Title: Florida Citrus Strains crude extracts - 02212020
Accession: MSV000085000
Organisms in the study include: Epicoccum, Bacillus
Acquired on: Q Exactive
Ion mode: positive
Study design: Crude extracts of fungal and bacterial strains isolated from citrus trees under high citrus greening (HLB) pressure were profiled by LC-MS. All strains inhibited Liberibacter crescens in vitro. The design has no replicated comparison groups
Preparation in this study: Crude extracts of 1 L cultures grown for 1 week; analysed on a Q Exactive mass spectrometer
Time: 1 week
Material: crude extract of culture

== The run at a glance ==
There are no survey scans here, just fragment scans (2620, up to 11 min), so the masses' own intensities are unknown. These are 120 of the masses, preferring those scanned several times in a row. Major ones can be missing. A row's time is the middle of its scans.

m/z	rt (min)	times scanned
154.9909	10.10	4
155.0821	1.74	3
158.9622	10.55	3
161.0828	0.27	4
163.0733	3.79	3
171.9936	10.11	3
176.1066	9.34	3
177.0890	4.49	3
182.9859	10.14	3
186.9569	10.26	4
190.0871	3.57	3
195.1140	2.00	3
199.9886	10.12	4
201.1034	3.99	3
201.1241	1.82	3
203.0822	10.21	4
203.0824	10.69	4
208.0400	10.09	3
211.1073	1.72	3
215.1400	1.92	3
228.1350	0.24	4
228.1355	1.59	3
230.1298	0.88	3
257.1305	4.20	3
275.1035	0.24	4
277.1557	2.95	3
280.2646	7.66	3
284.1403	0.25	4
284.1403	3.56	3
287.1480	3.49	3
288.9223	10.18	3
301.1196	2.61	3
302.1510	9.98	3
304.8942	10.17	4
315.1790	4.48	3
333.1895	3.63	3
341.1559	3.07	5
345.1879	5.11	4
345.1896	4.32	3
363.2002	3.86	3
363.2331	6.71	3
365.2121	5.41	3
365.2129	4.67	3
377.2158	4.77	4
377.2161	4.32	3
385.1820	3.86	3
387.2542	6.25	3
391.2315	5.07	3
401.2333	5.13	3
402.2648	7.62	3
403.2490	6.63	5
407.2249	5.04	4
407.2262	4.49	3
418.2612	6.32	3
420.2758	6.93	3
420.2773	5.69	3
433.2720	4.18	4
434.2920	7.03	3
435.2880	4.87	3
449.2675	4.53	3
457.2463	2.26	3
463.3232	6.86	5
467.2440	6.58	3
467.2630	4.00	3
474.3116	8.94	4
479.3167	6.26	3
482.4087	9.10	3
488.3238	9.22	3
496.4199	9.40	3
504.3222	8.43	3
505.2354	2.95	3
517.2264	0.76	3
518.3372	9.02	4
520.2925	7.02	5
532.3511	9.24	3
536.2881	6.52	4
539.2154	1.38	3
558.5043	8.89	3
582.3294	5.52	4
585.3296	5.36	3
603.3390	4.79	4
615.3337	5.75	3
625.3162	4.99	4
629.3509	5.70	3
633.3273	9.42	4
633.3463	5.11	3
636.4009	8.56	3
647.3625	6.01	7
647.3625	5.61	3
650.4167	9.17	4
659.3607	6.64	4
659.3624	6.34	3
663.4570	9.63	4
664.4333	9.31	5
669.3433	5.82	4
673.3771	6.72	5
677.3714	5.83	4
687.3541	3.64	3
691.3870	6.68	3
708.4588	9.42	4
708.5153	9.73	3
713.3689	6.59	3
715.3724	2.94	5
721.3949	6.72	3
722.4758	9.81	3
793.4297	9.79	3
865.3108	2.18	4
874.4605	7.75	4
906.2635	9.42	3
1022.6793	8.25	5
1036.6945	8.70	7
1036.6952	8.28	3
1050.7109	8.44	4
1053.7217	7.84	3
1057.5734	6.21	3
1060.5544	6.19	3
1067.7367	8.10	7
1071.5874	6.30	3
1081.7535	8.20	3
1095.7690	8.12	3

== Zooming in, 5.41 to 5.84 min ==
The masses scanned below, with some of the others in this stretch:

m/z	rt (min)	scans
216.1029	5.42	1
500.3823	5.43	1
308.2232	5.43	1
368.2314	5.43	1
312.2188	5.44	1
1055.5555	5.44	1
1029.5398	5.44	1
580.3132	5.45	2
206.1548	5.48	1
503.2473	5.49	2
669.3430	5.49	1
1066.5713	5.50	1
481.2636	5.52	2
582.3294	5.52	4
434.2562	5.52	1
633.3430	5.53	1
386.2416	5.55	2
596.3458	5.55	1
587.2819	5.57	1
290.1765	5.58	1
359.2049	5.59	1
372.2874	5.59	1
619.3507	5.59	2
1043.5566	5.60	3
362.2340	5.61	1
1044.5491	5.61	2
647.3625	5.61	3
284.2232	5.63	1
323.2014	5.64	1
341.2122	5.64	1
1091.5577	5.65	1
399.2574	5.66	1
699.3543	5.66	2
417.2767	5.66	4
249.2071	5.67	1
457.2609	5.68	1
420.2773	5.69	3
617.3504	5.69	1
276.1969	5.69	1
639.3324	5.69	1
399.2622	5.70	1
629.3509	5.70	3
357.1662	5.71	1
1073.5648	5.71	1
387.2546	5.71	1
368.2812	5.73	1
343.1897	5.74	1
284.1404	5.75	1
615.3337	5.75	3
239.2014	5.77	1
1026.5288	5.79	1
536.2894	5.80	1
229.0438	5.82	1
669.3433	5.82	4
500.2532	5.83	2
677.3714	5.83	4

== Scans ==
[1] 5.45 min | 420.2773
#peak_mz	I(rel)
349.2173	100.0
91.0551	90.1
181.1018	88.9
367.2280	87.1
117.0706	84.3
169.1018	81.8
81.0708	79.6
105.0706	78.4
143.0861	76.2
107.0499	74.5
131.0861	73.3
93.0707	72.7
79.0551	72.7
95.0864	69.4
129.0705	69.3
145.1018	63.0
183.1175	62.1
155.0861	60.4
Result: The ion is C24H38NO5+.
Peak formulas, by exact mass:
  367.2280 C24H31O3+ (2 H2O + NH3 lost)
  349.2173 C24H29O2+
  183.1175 C14H15+
  181.1018 C14H13+
  169.1018 C13H13+
  155.0861 C12H11+
  145.1018 C11H13+
  143.0861 C11H11+
  131.0861 C10H11+
  129.0705 C10H9+
  117.0706 C9H9+
  107.0499 C7H7O+
  105.0706 C8H9+
  95.0864 C7H11+
  93.0707 C7H9+
  91.0551 C7H7+
  81.0708 C6H9+
  79.0551 C6H7+

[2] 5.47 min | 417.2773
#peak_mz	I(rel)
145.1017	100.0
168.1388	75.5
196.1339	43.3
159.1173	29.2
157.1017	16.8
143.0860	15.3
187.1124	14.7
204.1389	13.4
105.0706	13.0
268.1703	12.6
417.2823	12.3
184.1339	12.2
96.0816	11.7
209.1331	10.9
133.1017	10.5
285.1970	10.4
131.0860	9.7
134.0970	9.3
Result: Ranked ion formulas (unconfirmed): C24H37N2O4+, score 0.71. The first would be C24H36N2O4 as [M+H]+. Under C24H37N2O4+: peaks explained: 285.1970 C18H25N2O+, 268.1703 C18H22NO+, 209.1331 C16H17+, 204.1389 C13H18NO+, 196.1339 C11H18NO2+, 187.1124 C13H15O+, 184.1339 C10H18NO2+, 168.1388 C10H18NO+, 159.1173 C12H15+, 157.1017 C12H13+, 145.1017 C11H13+, 143.0860 C11H11+, 134.0970 C9H12N+, 133.1017 C10H13+, 131.0860 C10H11+, 105.0706 C8H9+, 96.0816 C6H10N+. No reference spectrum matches.

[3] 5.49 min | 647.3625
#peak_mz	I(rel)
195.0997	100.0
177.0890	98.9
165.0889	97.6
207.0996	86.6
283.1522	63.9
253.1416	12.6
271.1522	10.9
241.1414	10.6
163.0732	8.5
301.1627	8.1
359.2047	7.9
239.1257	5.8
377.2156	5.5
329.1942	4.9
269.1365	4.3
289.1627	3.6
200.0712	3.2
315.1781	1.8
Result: Ion formula probably C24H47N12O9+.
Peak formulas, by exact mass:
  377.2156 C14H29N6O6+
  207.0996 C8H11N6O+
  195.0997 C7H11N6O+
  177.0890 C7H9N6+
  165.0889 C6H9N6+
  163.0732 C6H7N6+
Candidates for C24H46N12O9 [M+H]+, with the chance of each:
  COCN(COC)c1nc(NCOCNc2nc(N(COC)COC)nc(N(COC)COC)n2)nc(N(COC)COC)n1 (33%)
  none of these (67%)

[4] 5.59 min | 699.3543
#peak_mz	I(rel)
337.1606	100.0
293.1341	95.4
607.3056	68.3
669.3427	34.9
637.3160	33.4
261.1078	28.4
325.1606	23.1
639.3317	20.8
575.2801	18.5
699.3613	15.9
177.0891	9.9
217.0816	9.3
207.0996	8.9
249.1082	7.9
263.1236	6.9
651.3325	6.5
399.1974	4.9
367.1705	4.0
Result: Losses from the precursor: CH2O to 669.3427, C2H4O2 to 639.3317. No formula scored well. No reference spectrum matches.

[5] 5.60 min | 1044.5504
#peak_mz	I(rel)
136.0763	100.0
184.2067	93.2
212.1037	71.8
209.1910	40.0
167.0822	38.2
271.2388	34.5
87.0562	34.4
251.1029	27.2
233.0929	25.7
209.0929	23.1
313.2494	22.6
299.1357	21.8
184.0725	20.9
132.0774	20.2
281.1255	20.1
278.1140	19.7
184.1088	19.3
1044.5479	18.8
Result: Ion formula probably C47H74N13O14+.
Peak formulas, by exact mass:
  1044.5479 precursor
  313.2494 C17H33N2O3+
  278.1140 C13H16N3O4+
  271.2388 C15H31N2O2+
  251.1029 C12H15N2O4+
  233.0929 C12H13N2O3+
  212.1037 C9H14N3O3+
  209.1910 C14H25O+
  209.0929 C10H13N2O3+
  184.2067 C12H26N+
  184.1088 C8H14N3O2+
  167.0822 C8H11N2O2+
  136.0763 C8H10NO+
  132.0774 C4H10N3O2+
  87.0562 C3H7N2O+

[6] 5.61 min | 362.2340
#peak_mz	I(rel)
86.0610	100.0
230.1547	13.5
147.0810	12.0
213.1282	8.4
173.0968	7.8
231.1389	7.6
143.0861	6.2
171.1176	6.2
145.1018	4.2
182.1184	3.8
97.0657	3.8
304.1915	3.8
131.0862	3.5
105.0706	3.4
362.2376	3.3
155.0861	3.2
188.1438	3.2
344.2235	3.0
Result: C21H32NO4+; most likely C21H31NO4 as [M+H]+. No structure assigned.
Peak formulas, by exact mass:
  362.2376 precursor
  231.1389 C15H19O2+
  230.1547 C15H20NO+
  213.1282 C15H17O+
  173.0968 C12H13O+
  171.1176 C13H15+
  147.0810 C10H11O+
  145.1018 C11H13+
  143.0861 C11H11+
  86.0610 C4H8NO+

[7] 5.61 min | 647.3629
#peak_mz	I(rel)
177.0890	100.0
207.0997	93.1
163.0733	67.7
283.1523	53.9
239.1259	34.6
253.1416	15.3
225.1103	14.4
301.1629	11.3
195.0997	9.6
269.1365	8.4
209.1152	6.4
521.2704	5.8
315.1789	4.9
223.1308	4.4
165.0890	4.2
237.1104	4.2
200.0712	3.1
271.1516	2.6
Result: Ion formula probably C24H47N12O9+.
Peak formulas, by exact mass:
  521.2704 C19H37N8O9+
  237.1104 C9H13N6O2+
  225.1103 C8H13N6O2+
  207.0997 C8H11N6O+
  195.0997 C7H11N6O+
  177.0890 C7H9N6+
  165.0890 C6H9N6+
  163.0733 C6H7N6+
Candidates for C24H46N12O9 [M+H]+, with the chance of each:
  COCN(COC)c1nc(NCOCNc2nc(N(COC)COC)nc(N(COC)COC)n2)nc(N(COC)COC)n1 (33%)
  none of these (67%)

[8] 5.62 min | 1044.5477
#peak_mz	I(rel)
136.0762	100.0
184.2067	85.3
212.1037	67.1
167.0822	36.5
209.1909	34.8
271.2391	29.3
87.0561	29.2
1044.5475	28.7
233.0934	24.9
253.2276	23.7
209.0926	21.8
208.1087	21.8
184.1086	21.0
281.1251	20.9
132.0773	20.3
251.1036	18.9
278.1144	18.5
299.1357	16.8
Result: Ion formula probably C47H74N13O14+.
Peak formulas, by exact mass:
  1044.5475 precursor
  278.1144 C13H16N3O4+
  271.2391 C15H31N2O2+
  251.1036 C12H15N2O4+
  233.0934 C12H13N2O3+
  212.1037 C9H14N3O3+
  209.1909 C14H25O+
  209.0926 C10H13N2O3+
  208.1087 C10H14N3O2+
  184.2067 C12H26N+
  184.1086 C8H14N3O2+
  167.0822 C8H11N2O2+
  136.0762 C8H10NO+
  132.0773 C4H10N3O2+
  87.0561 C3H7N2O+

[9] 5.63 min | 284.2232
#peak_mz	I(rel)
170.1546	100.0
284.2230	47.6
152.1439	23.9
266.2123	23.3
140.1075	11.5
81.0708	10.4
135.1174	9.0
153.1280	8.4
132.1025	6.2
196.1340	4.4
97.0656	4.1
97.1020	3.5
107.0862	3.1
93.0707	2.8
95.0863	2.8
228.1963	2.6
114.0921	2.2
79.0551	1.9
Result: The ion is C16H30NO3+.
Peak formulas, by exact mass:
  284.2230 precursor
  266.2123 C16H28NO2+ (H2O lost)
  196.1340 C11H18NO2+ (C5H12O lost)
  170.1546 C10H20NO+
  153.1280 C10H17O+
  152.1439 C10H18N+
  140.1075 C8H14NO+
  135.1174 C10H15+
  132.1025 C6H14NO2+
  97.0656 C6H9O+
  81.0708 C6H9+
Candidates for C16H29NO3 [M+H]+, with the chance of each:
  CCC(C)C(O)C(=O)NC1C2CCC(C)(C1O)C2(C)C (17%)
  none of these (83%)

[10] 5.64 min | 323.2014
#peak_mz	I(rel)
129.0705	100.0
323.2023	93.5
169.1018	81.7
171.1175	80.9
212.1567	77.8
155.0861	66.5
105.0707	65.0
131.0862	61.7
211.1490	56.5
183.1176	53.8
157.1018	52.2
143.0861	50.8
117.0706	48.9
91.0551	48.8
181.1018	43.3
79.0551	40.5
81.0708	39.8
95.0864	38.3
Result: The ion is C22H27O2+.
Peak formulas, by exact mass:
  323.2023 precursor
  212.1567 C16H20+•
  211.1490 C16H19+
  183.1176 C14H15+
  181.1018 C14H13+
  171.1175 C13H15+
  169.1018 C13H13+
  157.1018 C12H13+
  155.0861 C12H11+
  143.0861 C11H11+
  131.0862 C10H11+
  129.0705 C10H9+
  117.0706 C9H9+
  105.0707 C8H9+
  95.0864 C7H11+
  91.0551 C7H7+
  81.0708 C6H9+
  79.0551 C6H7+

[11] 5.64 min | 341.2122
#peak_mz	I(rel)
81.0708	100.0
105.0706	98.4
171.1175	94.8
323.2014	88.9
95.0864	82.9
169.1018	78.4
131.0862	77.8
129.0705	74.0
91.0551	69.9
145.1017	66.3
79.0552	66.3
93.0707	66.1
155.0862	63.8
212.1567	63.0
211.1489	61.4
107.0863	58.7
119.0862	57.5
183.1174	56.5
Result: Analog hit: Iloprost | CC#CCC(C)C(O)C=CC1C(O)CC2CC(=CCCCC(=O)O)CC21 | [M+H-H2O]+ | delta -2.0157 | -H2. Ion formula C22H29O3+. Treat the relationship as a lead only.
Peak formulas, by exact mass:
  323.2014 C22H27O2+ (H2O lost)
  211.1489 C16H19+
  183.1174 C14H15+
  171.1175 C13H15+
  169.1018 C13H13+
  155.0862 C12H11+
  145.1017 C11H13+
  131.0862 C10H11+
  129.0705 C10H9+
  119.0862 C9H11+
  107.0863 C8H11+
  105.0706 C8H9+
  95.0864 C7H11+
  93.0707 C7H9+
  91.0551 C7H7+
  81.0708 C6H9+
  79.0552 C6H7+

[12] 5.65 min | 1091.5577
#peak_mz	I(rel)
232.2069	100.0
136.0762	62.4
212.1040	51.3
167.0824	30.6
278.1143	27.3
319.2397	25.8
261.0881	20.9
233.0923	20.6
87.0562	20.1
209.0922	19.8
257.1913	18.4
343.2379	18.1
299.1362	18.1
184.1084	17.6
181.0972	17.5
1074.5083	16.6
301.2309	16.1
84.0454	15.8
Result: Low-mass fragments fit 167.0824 C8H11N2O2+, 136.0762 C8H10NO+, 87.0562 C3H7N2O+, 84.0454 C4H6NO+. No formula scored well. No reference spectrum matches.

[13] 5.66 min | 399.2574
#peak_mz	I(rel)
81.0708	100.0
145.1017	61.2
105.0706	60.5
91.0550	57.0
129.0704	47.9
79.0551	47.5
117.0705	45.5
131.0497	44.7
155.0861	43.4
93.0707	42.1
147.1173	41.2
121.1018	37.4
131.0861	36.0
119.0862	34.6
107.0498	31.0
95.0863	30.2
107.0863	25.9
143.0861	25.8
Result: Formula only (level 4): ion C22H39O4S+; adduct uncertain.
Peak formulas, by exact mass:
  155.0861 C12H11+
  147.1173 C11H15+
  145.1017 C11H13+
  143.0861 C11H11+
  131.0861 C10H11+
  131.0497 C9H7O+
  129.0704 C10H9+
  121.1018 C9H13+
  119.0862 C9H11+
  117.0705 C9H9+
  107.0863 C8H11+
  107.0498 C7H7O+
  105.0706 C8H9+
  95.0863 C7H11+
  93.0707 C7H9+
  91.0550 C7H7+
  81.0708 C6H9+
  79.0551 C6H7+

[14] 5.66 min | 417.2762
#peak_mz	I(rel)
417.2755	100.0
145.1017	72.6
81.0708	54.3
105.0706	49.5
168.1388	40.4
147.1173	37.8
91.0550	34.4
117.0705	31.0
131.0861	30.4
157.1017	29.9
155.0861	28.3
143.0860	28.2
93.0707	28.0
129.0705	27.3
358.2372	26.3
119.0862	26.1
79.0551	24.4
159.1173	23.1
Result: Ranked ion formulas (unconfirmed): C24H37N2O4+, score 0.80. The first would be C24H36N2O4 as [M+H]+. Under C24H37N2O4+: fragments: 168.1388 C10H18NO+, 159.1173 C12H15+, 157.1017 C12H13+, 155.0861 C12H11+, 147.1173 C11H15+, 145.1017 C11H13+, 143.0860 C11H11+, 131.0861 C10H11+, 129.0705 C10H9+, 119.0862 C9H11+, 117.0705 C9H9+, 105.0706 C8H9+, 93.0707 C7H9+, 91.0550 C7H7+, 81.0708 C6H9+, 79.0551 C6H7+. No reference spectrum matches.

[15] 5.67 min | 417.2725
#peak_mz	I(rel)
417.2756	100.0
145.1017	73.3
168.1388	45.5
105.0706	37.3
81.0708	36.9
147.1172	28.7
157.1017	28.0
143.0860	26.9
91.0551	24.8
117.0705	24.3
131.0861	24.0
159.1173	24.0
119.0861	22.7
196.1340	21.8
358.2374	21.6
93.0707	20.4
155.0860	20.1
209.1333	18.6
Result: Low-mass fragments fit 168.1388 C10H18NO+, 159.1173 C12H15+, 157.1017 C12H13+, 155.0860 C12H11+, 147.1172 C11H15+, 145.1017 C11H13+, 143.0860 C11H11+, 131.0861 C10H11+, 119.0861 C9H11+, 117.0705 C9H9+, 105.0706 C8H9+, 93.0707 C7H9+, 91.0551 C7H7+, 81.0708 C6H9+. Ranked ion formulas (unconfirmed): C19H37N4O6+, score 0.41. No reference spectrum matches.

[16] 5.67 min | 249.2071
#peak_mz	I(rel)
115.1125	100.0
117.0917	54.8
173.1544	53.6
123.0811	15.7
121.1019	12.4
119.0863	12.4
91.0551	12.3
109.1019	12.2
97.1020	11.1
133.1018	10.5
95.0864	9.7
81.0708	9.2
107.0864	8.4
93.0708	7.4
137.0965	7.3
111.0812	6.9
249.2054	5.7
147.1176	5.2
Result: C13H29O4+; most likely C13H28O4 as [M+H]+. No structure assigned. Likely class: Organooxygen compounds.
Peak formulas, by exact mass:
  249.2054 precursor
  173.1544 C10H21O2+ (C3H8O2 lost)
  147.1176 C11H15+
  133.1018 C10H13+
  123.0811 C8H11O+
  121.1019 C9H13+
  119.0863 C9H11+
  117.0917 C6H13O2+
  115.1125 C7H15O+
  111.0812 C7H11O+
  109.1019 C8H13+
  107.0864 C8H11+
  97.1020 C7H13+
  95.0864 C7H11+
  93.0708 C7H9+
  91.0551 C7H7+
  81.0708 C6H9+

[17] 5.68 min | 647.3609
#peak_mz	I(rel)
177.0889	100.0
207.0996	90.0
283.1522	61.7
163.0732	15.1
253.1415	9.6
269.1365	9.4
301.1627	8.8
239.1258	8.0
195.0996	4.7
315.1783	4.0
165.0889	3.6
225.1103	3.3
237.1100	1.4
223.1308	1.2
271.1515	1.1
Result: Ion formula probably C24H47N12O9+.
Peak formulas, by exact mass:
  207.0996 C8H11N6O+
  195.0996 C7H11N6O+
  177.0889 C7H9N6+
  163.0732 C6H7N6+
Candidates for C24H46N12O9 [M+H]+, with the chance of each:
  COCN(COC)c1nc(NCOCNc2nc(N(COC)COC)nc(N(COC)COC)n2)nc(N(COC)COC)n1 (33%)
  none of these (67%)

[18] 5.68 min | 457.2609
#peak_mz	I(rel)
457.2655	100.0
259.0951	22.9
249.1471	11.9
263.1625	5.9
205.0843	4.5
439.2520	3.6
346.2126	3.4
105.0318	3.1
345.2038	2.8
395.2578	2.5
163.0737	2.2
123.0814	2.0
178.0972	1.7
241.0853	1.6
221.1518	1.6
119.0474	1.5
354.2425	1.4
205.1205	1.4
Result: Losses from the precursor: H2O to 439.2520. Low-mass fragments fit 123.0814 C8H11O+. No formula scored well. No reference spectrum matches.

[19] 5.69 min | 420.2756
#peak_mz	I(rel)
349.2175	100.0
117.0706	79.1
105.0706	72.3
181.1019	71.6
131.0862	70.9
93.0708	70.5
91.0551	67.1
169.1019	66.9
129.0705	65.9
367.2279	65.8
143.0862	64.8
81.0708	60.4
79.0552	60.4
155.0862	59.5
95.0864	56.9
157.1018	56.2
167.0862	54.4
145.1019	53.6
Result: The ion is C24H38NO5+.
Peak formulas, by exact mass:
  367.2279 C24H31O3+ (2 H2O + NH3 lost)
  349.2175 C24H29O2+
  181.1019 C14H13+
  169.1019 C13H13+
  167.0862 C13H11+
  157.1018 C12H13+
  155.0862 C12H11+
  145.1019 C11H13+
  143.0862 C11H11+
  131.0862 C10H11+
  129.0705 C10H9+
  117.0706 C9H9+
  105.0706 C8H9+
  95.0864 C7H11+
  93.0708 C7H9+
  91.0551 C7H7+
  81.0708 C6H9+
  79.0552 C6H7+

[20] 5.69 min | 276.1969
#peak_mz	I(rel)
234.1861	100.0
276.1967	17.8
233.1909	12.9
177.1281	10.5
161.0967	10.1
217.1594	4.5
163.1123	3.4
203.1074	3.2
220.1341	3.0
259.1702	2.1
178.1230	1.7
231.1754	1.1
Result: The ion is C17H26NO2+.
Peak formulas, by exact mass:
  276.1967 precursor
  234.1861 C15H24NO+ (C2H2O lost)
  233.1909 C16H25O+ (HNCO lost)
  217.1594 C15H21O+ (C2H5NO lost)
  177.1281 C12H17O+ (C5H9NO lost)
  161.0967 C11H13O+

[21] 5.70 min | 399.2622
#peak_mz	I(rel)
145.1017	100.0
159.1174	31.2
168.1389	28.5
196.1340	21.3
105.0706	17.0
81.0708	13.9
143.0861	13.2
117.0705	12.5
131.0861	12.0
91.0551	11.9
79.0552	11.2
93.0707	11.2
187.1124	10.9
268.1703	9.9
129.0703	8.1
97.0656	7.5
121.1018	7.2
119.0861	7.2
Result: Formula C19H34N4O5 ([M+H]+), rings plus double bonds: 5. No structure assigned.
Peak formulas, by exact mass:
  268.1703 C18H22NO+
  196.1340 C11H18NO2+
  187.1124 C13H15O+
  168.1389 C10H18NO+
  159.1174 C12H15+
  145.1017 C11H13+
  143.0861 C11H11+
  131.0861 C10H11+
  129.0703 C10H9+
  121.1018 C9H13+
  119.0861 C9H11+
  117.0705 C9H9+
  105.0706 C8H9+
  97.0656 C6H9O+
  93.0707 C7H9+
  91.0551 C7H7+
  81.0708 C6H9+
  79.0552 C6H7+

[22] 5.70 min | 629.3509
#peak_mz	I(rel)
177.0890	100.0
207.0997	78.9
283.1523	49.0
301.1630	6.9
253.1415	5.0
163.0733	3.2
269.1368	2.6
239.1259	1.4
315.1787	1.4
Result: Ranked ion formulas (unconfirmed): C30H54NaO12+, score 0.24. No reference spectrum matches.

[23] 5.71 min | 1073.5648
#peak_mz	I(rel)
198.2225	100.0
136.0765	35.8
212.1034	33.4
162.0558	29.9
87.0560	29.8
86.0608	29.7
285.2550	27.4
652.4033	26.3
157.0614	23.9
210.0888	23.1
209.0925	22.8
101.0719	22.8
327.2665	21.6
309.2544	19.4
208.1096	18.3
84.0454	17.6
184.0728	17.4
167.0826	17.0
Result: Ion formula probably C49H77N12O15+.
Peak formulas, by exact mass:
  327.2665 C18H35N2O3+
  309.2544 C18H33N2O2+
  285.2550 C16H33N2O2+
  212.1034 C9H14N3O3+
  210.0888 C9H12N3O3+
  209.0925 C10H13N2O3+
  208.1096 C10H14N3O2+
  198.2225 C13H28N+
  167.0826 C8H11N2O2+
  162.0558 C9H8NO2+
  157.0614 C6H9N2O3+
  136.0765 C8H10NO+
  101.0719 C4H9N2O+
  87.0560 C3H7N2O+
  86.0608 C4H8NO+
  84.0454 C4H6NO+

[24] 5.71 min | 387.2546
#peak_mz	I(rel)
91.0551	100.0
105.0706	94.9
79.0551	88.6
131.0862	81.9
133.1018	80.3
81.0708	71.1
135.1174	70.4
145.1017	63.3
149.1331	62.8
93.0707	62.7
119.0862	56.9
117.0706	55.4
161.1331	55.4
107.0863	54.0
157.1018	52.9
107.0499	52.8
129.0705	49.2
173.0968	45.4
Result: C24H35O4+; most likely C24H34O4 as [M+H]+. No structure assigned.
Peak formulas, by exact mass:
  173.0968 C12H13O+
  161.1331 C12H17+
  157.1018 C12H13+
  149.1331 C11H17+
  145.1017 C11H13+
  135.1174 C10H15+
  133.1018 C10H13+
  131.0862 C10H11+
  129.0705 C10H9+
  119.0862 C9H11+
  117.0706 C9H9+
  107.0863 C8H11+
  107.0499 C7H7O+
  105.0706 C8H9+
  93.0707 C7H9+
  91.0551 C7H7+
  81.0708 C6H9+
  79.0551 C6H7+

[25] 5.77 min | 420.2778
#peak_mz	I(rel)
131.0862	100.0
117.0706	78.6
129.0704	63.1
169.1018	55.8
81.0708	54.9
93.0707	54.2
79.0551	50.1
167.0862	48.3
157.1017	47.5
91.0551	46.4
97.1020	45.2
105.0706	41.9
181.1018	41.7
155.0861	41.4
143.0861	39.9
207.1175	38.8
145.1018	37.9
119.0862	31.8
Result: Ion formula probably C24H38NO5+. A better scan would help confirm this.
Peak formulas, by exact mass:
  207.1175 C16H15+
  181.1018 C14H13+
  169.1018 C13H13+
  167.0862 C13H11+
  157.1017 C12H13+
  155.0861 C12H11+
  145.1018 C11H13+
  143.0861 C11H11+
  131.0862 C10H11+
  129.0704 C10H9+
  119.0862 C9H11+
  117.0706 C9H9+
  105.0706 C8H9+
  97.1020 C7H13+
  93.0707 C7H9+
  91.0551 C7H7+
  81.0708 C6H9+
  79.0551 C6H7+

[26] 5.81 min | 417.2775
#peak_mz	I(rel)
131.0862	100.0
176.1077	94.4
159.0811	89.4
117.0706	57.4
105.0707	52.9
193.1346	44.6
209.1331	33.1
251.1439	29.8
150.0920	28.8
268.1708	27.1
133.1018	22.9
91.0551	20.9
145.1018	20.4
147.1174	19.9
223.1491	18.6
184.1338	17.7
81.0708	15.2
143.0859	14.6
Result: Low-mass fragments fit 150.0920 C9H12NO+, 147.1174 C11H15+, 145.1018 C11H13+, 143.0859 C11H11+, 133.1018 C10H13+, 131.0862 C10H11+, 117.0706 C9H9+, 105.0707 C8H9+, 91.0551 C7H7+, 81.0708 C6H9+. Ranked ion formulas (unconfirmed): C24H37N2O4+, score 0.31. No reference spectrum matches. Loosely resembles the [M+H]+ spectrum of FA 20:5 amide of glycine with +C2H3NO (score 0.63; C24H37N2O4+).

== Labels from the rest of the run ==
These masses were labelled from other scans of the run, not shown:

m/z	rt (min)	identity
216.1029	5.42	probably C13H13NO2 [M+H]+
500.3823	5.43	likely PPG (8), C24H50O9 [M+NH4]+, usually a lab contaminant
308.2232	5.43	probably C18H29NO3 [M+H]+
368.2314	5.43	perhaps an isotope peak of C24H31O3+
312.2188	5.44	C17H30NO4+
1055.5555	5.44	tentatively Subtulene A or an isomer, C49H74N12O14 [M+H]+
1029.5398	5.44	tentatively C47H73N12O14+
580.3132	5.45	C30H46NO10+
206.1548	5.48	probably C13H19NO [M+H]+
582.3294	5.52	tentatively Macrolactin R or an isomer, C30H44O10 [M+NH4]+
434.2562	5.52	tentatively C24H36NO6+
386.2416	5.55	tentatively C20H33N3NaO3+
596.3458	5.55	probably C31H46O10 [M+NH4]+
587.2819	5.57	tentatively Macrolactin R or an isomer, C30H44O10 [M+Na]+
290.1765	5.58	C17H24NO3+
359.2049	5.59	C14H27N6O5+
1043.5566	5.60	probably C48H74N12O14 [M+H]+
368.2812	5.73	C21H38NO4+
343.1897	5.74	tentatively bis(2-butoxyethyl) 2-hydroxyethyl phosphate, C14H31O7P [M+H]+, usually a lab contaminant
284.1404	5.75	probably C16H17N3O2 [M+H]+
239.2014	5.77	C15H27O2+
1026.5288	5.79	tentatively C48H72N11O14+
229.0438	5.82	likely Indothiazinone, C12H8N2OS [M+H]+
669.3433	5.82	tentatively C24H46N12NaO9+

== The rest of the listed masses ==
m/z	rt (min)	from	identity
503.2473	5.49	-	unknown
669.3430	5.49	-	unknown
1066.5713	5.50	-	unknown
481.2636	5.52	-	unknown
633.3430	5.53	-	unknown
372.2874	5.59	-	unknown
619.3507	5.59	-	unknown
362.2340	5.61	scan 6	probably C21H31NO4 [M+H]+
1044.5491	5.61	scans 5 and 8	tentatively C47H74N13O14+
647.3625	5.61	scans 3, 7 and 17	tentatively C24H47N12O9+
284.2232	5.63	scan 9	C16H30NO3+
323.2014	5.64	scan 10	C22H27O2+
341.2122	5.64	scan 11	C22H29O3+
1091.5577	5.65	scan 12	unknown
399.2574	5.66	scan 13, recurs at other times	C22H39O4S+ (perhaps background, or a peak's tail)
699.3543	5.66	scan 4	unknown
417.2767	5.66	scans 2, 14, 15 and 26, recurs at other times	unknown (perhaps background, or a peak's tail)
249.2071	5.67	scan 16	probably C13H28O4 [M+H]+
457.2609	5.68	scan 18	unknown
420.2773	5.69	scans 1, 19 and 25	C24H38NO5+
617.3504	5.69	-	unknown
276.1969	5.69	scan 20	C17H26NO2+
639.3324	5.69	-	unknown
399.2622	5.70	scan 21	probably C19H34N4O5 [M+H]+
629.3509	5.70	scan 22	unknown
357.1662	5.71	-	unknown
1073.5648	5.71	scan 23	tentatively C49H77N12O15+
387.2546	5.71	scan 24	probably C24H34O4 [M+H]+
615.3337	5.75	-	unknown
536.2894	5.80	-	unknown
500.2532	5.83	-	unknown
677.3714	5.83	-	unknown